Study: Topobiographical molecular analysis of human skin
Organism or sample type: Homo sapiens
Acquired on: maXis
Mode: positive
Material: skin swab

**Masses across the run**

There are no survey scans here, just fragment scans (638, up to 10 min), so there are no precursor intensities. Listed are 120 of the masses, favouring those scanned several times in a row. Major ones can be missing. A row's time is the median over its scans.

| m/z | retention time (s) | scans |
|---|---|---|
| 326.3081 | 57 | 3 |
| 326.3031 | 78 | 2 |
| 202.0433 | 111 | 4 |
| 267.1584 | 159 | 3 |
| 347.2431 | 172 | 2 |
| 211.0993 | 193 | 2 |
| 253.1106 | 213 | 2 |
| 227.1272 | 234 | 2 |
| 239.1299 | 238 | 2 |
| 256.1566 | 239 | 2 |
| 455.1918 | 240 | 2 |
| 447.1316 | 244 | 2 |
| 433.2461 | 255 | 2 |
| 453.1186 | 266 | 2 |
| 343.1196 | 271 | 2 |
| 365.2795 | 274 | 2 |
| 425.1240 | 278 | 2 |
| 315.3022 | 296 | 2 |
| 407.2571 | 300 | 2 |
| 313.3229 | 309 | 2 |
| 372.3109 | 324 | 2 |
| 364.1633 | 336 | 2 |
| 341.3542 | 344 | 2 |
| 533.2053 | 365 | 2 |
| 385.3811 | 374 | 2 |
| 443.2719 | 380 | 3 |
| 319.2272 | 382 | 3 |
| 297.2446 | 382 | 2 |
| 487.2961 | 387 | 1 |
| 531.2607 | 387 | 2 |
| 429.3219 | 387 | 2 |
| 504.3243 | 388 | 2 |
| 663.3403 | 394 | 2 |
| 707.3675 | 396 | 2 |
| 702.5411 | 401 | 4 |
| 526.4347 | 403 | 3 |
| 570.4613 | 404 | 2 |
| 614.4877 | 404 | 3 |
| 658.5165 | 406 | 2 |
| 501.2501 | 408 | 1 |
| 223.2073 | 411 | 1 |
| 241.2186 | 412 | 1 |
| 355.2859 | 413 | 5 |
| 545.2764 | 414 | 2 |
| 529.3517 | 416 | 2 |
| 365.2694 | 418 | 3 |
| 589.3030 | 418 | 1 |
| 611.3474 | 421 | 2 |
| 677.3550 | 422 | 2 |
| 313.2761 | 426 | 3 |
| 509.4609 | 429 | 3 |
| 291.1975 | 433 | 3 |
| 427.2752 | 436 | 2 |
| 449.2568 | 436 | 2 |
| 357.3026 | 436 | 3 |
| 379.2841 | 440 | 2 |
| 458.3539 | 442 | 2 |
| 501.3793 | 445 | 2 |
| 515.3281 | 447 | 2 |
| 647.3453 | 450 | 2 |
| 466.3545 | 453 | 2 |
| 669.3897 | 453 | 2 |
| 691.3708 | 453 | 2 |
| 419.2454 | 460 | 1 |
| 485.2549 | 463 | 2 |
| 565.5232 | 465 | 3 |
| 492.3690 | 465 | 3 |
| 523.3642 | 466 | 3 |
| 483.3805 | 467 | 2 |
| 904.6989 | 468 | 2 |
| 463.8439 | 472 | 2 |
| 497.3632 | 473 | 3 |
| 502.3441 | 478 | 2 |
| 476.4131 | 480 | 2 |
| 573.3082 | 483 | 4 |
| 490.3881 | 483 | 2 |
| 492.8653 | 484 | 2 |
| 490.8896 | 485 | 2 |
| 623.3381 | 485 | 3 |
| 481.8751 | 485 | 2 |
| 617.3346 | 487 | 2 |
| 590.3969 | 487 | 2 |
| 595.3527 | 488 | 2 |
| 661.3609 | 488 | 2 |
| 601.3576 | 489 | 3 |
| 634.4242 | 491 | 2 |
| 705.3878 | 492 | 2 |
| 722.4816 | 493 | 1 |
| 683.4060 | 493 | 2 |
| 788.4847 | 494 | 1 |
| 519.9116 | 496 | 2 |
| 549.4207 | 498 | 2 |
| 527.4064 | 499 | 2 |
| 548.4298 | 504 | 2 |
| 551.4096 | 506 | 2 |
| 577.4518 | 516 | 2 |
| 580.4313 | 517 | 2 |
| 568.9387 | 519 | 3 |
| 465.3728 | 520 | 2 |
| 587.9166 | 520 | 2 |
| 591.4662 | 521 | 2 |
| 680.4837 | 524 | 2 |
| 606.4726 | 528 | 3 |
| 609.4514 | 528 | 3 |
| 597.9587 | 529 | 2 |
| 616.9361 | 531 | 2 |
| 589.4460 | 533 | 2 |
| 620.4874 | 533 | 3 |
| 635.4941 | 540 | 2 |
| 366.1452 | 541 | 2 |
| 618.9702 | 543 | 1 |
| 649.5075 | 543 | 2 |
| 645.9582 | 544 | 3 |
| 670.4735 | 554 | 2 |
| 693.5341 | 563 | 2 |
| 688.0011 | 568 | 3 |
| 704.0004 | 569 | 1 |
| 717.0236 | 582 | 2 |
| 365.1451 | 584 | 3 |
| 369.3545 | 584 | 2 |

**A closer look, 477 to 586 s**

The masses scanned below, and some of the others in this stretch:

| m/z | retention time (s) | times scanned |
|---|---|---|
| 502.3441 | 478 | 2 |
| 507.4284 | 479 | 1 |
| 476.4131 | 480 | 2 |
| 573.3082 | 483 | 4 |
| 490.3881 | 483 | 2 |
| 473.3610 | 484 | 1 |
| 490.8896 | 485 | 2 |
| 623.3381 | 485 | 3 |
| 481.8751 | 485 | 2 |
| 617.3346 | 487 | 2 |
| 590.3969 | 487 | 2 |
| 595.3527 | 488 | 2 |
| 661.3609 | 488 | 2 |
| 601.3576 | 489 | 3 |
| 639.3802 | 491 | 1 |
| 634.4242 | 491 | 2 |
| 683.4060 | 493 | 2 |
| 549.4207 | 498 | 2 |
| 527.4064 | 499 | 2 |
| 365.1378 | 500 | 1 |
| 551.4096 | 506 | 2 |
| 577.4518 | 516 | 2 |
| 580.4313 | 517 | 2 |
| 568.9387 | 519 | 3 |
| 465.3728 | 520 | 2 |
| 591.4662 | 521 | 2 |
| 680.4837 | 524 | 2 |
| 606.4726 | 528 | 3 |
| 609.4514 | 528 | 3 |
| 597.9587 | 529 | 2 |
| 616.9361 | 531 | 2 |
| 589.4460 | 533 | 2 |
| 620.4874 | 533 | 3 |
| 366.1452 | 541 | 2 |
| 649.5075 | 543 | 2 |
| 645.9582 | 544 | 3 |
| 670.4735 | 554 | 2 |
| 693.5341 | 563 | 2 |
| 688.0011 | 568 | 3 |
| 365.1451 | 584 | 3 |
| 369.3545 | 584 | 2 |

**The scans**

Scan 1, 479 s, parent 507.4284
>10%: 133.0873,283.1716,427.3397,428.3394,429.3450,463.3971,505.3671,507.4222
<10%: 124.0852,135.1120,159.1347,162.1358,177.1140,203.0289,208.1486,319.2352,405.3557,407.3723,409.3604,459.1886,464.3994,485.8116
Best ion formula, uncertain: C28H59O7+. Another ion of the same compound would help confirm this. Confidence 0.52.
Peaks: m/z 283.1716 C12H27O7+; m/z 405.3557 C23H49O5+ (C5H10O2 lost); m/z 427.3397 C25H47O5+; m/z 463.3971 C26H55O6+ (C2H4O lost); m/z 507.4222 C28H59O7+ precursor

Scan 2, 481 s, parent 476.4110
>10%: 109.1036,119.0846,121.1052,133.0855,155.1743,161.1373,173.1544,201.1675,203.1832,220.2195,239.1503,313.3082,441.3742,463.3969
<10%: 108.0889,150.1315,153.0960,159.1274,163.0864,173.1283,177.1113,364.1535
Best ion formula, uncertain: C30H54NO3+. Confidence 0.59.
Peaks: m/z 119.0846 C9H11+; m/z 173.1544 C10H21O2+; m/z 313.3082 C20H41O2+ (C10H13NO lost); m/z 441.3742 C30H49O2+ (H2O + NH3 lost)

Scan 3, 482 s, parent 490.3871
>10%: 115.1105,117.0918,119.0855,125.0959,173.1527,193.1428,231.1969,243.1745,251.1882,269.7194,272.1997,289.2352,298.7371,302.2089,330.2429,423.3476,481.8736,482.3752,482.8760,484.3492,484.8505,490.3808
Best ion formula, uncertain: C30H52NO4+. A better scan would help confirm this.

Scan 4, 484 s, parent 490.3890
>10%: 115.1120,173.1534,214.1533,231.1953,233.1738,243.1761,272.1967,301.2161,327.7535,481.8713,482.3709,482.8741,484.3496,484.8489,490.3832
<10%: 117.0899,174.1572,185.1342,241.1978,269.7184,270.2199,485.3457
Best ion formula, uncertain: C30H52NO4+. A better scan would help confirm this.

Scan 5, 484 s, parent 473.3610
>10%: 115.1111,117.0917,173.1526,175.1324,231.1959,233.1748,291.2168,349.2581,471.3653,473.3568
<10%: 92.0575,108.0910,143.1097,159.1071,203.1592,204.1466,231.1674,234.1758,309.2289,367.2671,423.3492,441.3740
Best ion formula, uncertain: C30H49O4+. A better scan would help confirm this. Confidence 0.73.
Peaks: m/z 115.1111 C7H15O+; m/z 117.0917 C6H13O2+; m/z 173.1526 C10H21O2+; m/z 175.1324 C9H19O3+; m/z 231.1959 C13H27O3+; m/z 233.1748 C12H25O4+; m/z 423.3492 C26H47O4+ (C4H2 lost); m/z 473.3568 C30H49O4+ precursor
Possible structures (probability): Cycloastragenol, CC(C)(O)C1CCC(C)(C2C(O)CC3(C)C4CC(O)C5C(C)(C)C(O)CCC56CC46CCC23C)O1 as [M+H-H2O]+ 0.13; Argentatine A, CC(C)(O)C1CCC(C)(C2C(O)CC3(C)C4CCC5C(C)(C)C(=O)CCC56CC46CCC23C)O1 as [M+H]+ 0.05; Incanilin, CC(C)(O)C1CCC(C)(C2C(O)CC3(C)C4=C(CCC23C)C2(C)CCC(=O)C(C)(C)C2CC4)O1 as [M+H]+ 0.04; none of these 0.78

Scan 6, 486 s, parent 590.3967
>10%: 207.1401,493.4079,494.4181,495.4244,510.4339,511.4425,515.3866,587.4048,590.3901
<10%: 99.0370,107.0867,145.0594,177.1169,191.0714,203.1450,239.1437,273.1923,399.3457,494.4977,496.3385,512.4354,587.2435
Best ion formula, uncertain: C27H60NO10S+. A better scan would help confirm this.

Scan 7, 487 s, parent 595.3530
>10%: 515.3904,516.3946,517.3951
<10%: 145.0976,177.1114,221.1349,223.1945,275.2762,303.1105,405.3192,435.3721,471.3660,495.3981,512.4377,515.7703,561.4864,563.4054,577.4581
Tentatively CCCCCCCCCCCCCCCOCCOCCOCCOCCOCCOCCOS(=O)(=O)O or a related isomer (C27H56O10S, [M+Na]+). Another ion of the same compound would help confirm this. Confidence 0.51.
Peaks: m/z 177.1114 C8H17O4+; m/z 471.3660 C25H52NaO6+ (C2H4O4S lost); m/z 515.3904 C27H56NaO7+ (SO3 lost)

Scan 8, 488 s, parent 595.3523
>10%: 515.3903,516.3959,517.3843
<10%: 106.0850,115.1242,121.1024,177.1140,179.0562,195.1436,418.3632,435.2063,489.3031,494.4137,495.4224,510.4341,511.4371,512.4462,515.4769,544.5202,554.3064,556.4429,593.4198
Tentatively CCCCCCCCCCCCCCCOCCOCCOCCOCCOCCOCCOS(=O)(=O)O or a related isomer (C27H56O10S, [M+Na]+). Another ion of the same compound would help confirm this. Confidence 0.54.
Peaks: m/z 121.1024 C9H13+; m/z 489.3031 C23H46NaO9+ (C4H10OS lost); m/z 515.3903 C27H56NaO7+ (SO3 lost)

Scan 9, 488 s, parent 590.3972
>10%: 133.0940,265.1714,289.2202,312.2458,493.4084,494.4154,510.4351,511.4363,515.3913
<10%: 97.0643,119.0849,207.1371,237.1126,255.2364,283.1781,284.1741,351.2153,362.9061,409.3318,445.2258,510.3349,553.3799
Elutes with scan 7, and together they fit one molecule, C27H56O10S, as [M+Na]+ there and [M+NH4]+ here. The ion is then C27H60NO10S+.

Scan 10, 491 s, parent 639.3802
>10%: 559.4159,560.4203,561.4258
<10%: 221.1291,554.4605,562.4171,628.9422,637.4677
Likely formula C29H60O11S ([M+Na]+, ion C29H60NaO11S+). Confidence 0.84.
Peaks: m/z 559.4159 C29H60NaO8+ (SO3 lost)
Possible structures for C29H60O11S [M+Na]+ (probability): CCCCCCCCCCCCCCCOCCOCCOCCOCCOCCOCCOCCOS(=O)(=O)O (in silico) 0.20; none of these 0.80

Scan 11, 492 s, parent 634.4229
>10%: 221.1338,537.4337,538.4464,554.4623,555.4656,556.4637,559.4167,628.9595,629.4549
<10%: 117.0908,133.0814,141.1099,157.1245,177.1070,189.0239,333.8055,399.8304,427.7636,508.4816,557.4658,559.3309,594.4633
Comes out with scan 10, and the two masses fit one molecule, C29H60O11S, as [M+Na]+ there and [M+NH4]+ here. The ion is then C29H64NO11S+.

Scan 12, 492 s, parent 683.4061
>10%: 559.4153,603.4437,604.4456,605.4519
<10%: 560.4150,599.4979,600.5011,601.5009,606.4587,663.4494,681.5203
Likely formula C31H64O12S ([M+Na]+, ion C31H64NaO12S+). A better scan would help confirm this. Confidence 0.71.
Peaks: m/z 559.4153 C29H60NaO8+ (C2H4O4S lost); m/z 603.4437 C31H64NaO9+ (SO3 lost)
Possible structures for C31H64O12S [M+Na]+ (probability): CCCCCCCCCCCCCCCOCCOCCOCCOCCOCCOCCOCCOCCOS(=O)(=O)O (in silico) 0.15; none of these 0.85

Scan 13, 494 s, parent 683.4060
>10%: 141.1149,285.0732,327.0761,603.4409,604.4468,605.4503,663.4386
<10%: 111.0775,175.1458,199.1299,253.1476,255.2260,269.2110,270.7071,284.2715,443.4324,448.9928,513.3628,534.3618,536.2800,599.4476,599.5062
Best ion formula, uncertain: C31H64NaO12S+. A better scan would help confirm this. Confidence 0.70.
Peaks: m/z 111.0775 C5H12NaO+; m/z 253.1476 C11H25O4S+; m/z 269.2110 C16H29O3+; m/z 603.4409 C31H64NaO9+ (SO3 lost)
Possible structures for C31H64O12S [M+Na]+ (probability): CCCCCCCCCCCCCCCOCCOCCOCCOCCOCCOCCOCCOCCOS(=O)(=O)O (in silico) 0.12; none of these 0.88

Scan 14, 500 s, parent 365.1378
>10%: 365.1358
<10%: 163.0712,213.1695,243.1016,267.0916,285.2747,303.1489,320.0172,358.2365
Ion formula C20H22NaO5+; adduct and structure open. Another ion of the same compound would help confirm this.

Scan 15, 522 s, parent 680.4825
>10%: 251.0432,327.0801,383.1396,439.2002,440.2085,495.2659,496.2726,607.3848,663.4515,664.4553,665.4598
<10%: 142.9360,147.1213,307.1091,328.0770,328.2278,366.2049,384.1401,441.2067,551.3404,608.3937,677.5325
[M+NH4]+ of C42H63O4P, probably Tris(2,4-di-tert-butylphenyl)phosphate, CC(C)(C)c1ccc(OP(=O)(Oc2ccc(C(C)(C)C)cc2C(C)(C)C)Oc2ccc(C(C)(C)C)cc2C(C)(C)C)c(C(C)(C)C)c1. Confidence 0.82.
Peaks: m/z 251.0432 C12H12O4P+; m/z 383.1396 C22H24O4P+; m/z 439.2002 C26H32O4P+; m/z 495.2659 C30H40O4P+ (C12H27N lost); m/z 607.3848 C38H56O4P+ (C4H11N lost); m/z 663.4515 C42H64O4P+ (NH3 lost)
Possible structures for C42H63O4P [M+NH4]+ (probability): Tris(2,4-di-tert-butylphenyl)phosphate, CC(C)(C)c1ccc(OP(=O)(Oc2ccc(C(C)(C)C)cc2C(C)(C)C)Oc2ccc(C(C)(C)C)cc2C(C)(C)C)c(C(C)(C)C)c1 0.82; none of these 0.18

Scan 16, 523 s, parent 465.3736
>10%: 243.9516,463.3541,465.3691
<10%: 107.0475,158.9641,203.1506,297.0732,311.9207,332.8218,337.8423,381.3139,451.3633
Best ion formula, uncertain: C30H50NaO2+. Another ion of the same compound would help confirm this.

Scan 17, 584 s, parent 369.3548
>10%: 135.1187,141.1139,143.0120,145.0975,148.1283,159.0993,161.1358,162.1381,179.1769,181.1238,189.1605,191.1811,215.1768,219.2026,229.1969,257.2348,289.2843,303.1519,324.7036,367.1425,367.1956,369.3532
Best ion formula, uncertain: C27H45+. A better scan would help confirm this.

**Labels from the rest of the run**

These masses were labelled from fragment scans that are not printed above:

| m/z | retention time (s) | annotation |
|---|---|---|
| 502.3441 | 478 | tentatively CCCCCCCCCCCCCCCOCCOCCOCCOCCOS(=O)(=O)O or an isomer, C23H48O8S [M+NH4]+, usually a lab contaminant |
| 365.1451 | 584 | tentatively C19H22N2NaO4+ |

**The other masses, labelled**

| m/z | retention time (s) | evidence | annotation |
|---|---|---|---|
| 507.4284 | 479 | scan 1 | tentatively C28H59O7+ |
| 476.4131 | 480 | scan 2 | tentatively C30H54NO3+ |
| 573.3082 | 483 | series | probably an ethoxylated polymer, one of a series 44.026 Da apart in neutral mass |
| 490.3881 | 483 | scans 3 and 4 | tentatively C30H52NO4+ |
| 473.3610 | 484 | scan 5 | tentatively C30H49O4+ |
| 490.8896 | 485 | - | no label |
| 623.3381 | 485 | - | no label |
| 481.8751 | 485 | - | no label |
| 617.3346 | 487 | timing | probably [M+2Na-H]+ of the molecule that gives 595.3527 (tentatively CCCCCCCCCCCCCCCOCCOCCOCCOCCOCCOCCOS(=O)(=O)O or an isomer), usually a lab contaminant |
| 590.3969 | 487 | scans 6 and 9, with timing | probably [M+NH4]+ of the molecule that gives 595.3527 (tentatively CCCCCCCCCCCCCCCOCCOCCOCCOCCOCCOCCOS(=O)(=O)O or an isomer), usually a lab contaminant |
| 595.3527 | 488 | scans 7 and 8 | tentatively CCCCCCCCCCCCCCCOCCOCCOCCOCCOCCOCCOS(=O)(=O)O or an isomer, C27H56O10S [M+Na]+, usually a lab contaminant |
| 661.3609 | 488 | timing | probably [M+2Na-H]+ of the molecule that gives 639.3802 (C29H60O11S) |
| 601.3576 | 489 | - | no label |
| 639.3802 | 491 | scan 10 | probably C29H60O11S [M+Na]+ |
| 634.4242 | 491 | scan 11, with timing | probably [M+NH4]+ of the molecule that gives 639.3802 (C29H60O11S) |
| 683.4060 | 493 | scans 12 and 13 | probably C31H64O12S [M+Na]+ |
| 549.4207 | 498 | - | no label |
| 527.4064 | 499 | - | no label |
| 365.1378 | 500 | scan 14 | probably C20H22NaO5+ |
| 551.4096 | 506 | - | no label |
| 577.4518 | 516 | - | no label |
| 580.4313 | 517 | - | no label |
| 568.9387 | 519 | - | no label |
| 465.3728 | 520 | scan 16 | tentatively C30H50NaO2+ |
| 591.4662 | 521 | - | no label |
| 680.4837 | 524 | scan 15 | likely Tris(2,4-di-tert-butylphenyl)phosphate, C42H63O4P [M+NH4]+, usually a lab contaminant |
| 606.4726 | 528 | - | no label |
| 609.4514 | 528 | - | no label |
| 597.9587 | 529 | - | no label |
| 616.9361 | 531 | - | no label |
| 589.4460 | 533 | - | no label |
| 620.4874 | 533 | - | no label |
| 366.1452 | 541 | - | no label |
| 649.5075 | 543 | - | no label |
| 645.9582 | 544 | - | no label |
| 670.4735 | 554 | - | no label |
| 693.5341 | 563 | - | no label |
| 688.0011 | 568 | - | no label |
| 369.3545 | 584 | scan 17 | tentatively C27H45+ |

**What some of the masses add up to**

- At 488 s, 3 masses probably come from one molecule, tentatively CCCCCCCCCCCCCCCOCCOCCOCCOCCOCCOCCOS(=O)(=O)O or an isomer (C27H56O10S), usually a lab contaminant: 595.3527 [M+Na]+, 590.3969 [M+NH4]+ and 617.3346 [M+2Na-H]+.
- At 491 s, 3 masses probably come from one molecule, C29H60O11S: 639.3802 [M+Na]+, 634.4242 [M+NH4]+ and 661.3609 [M+2Na-H]+.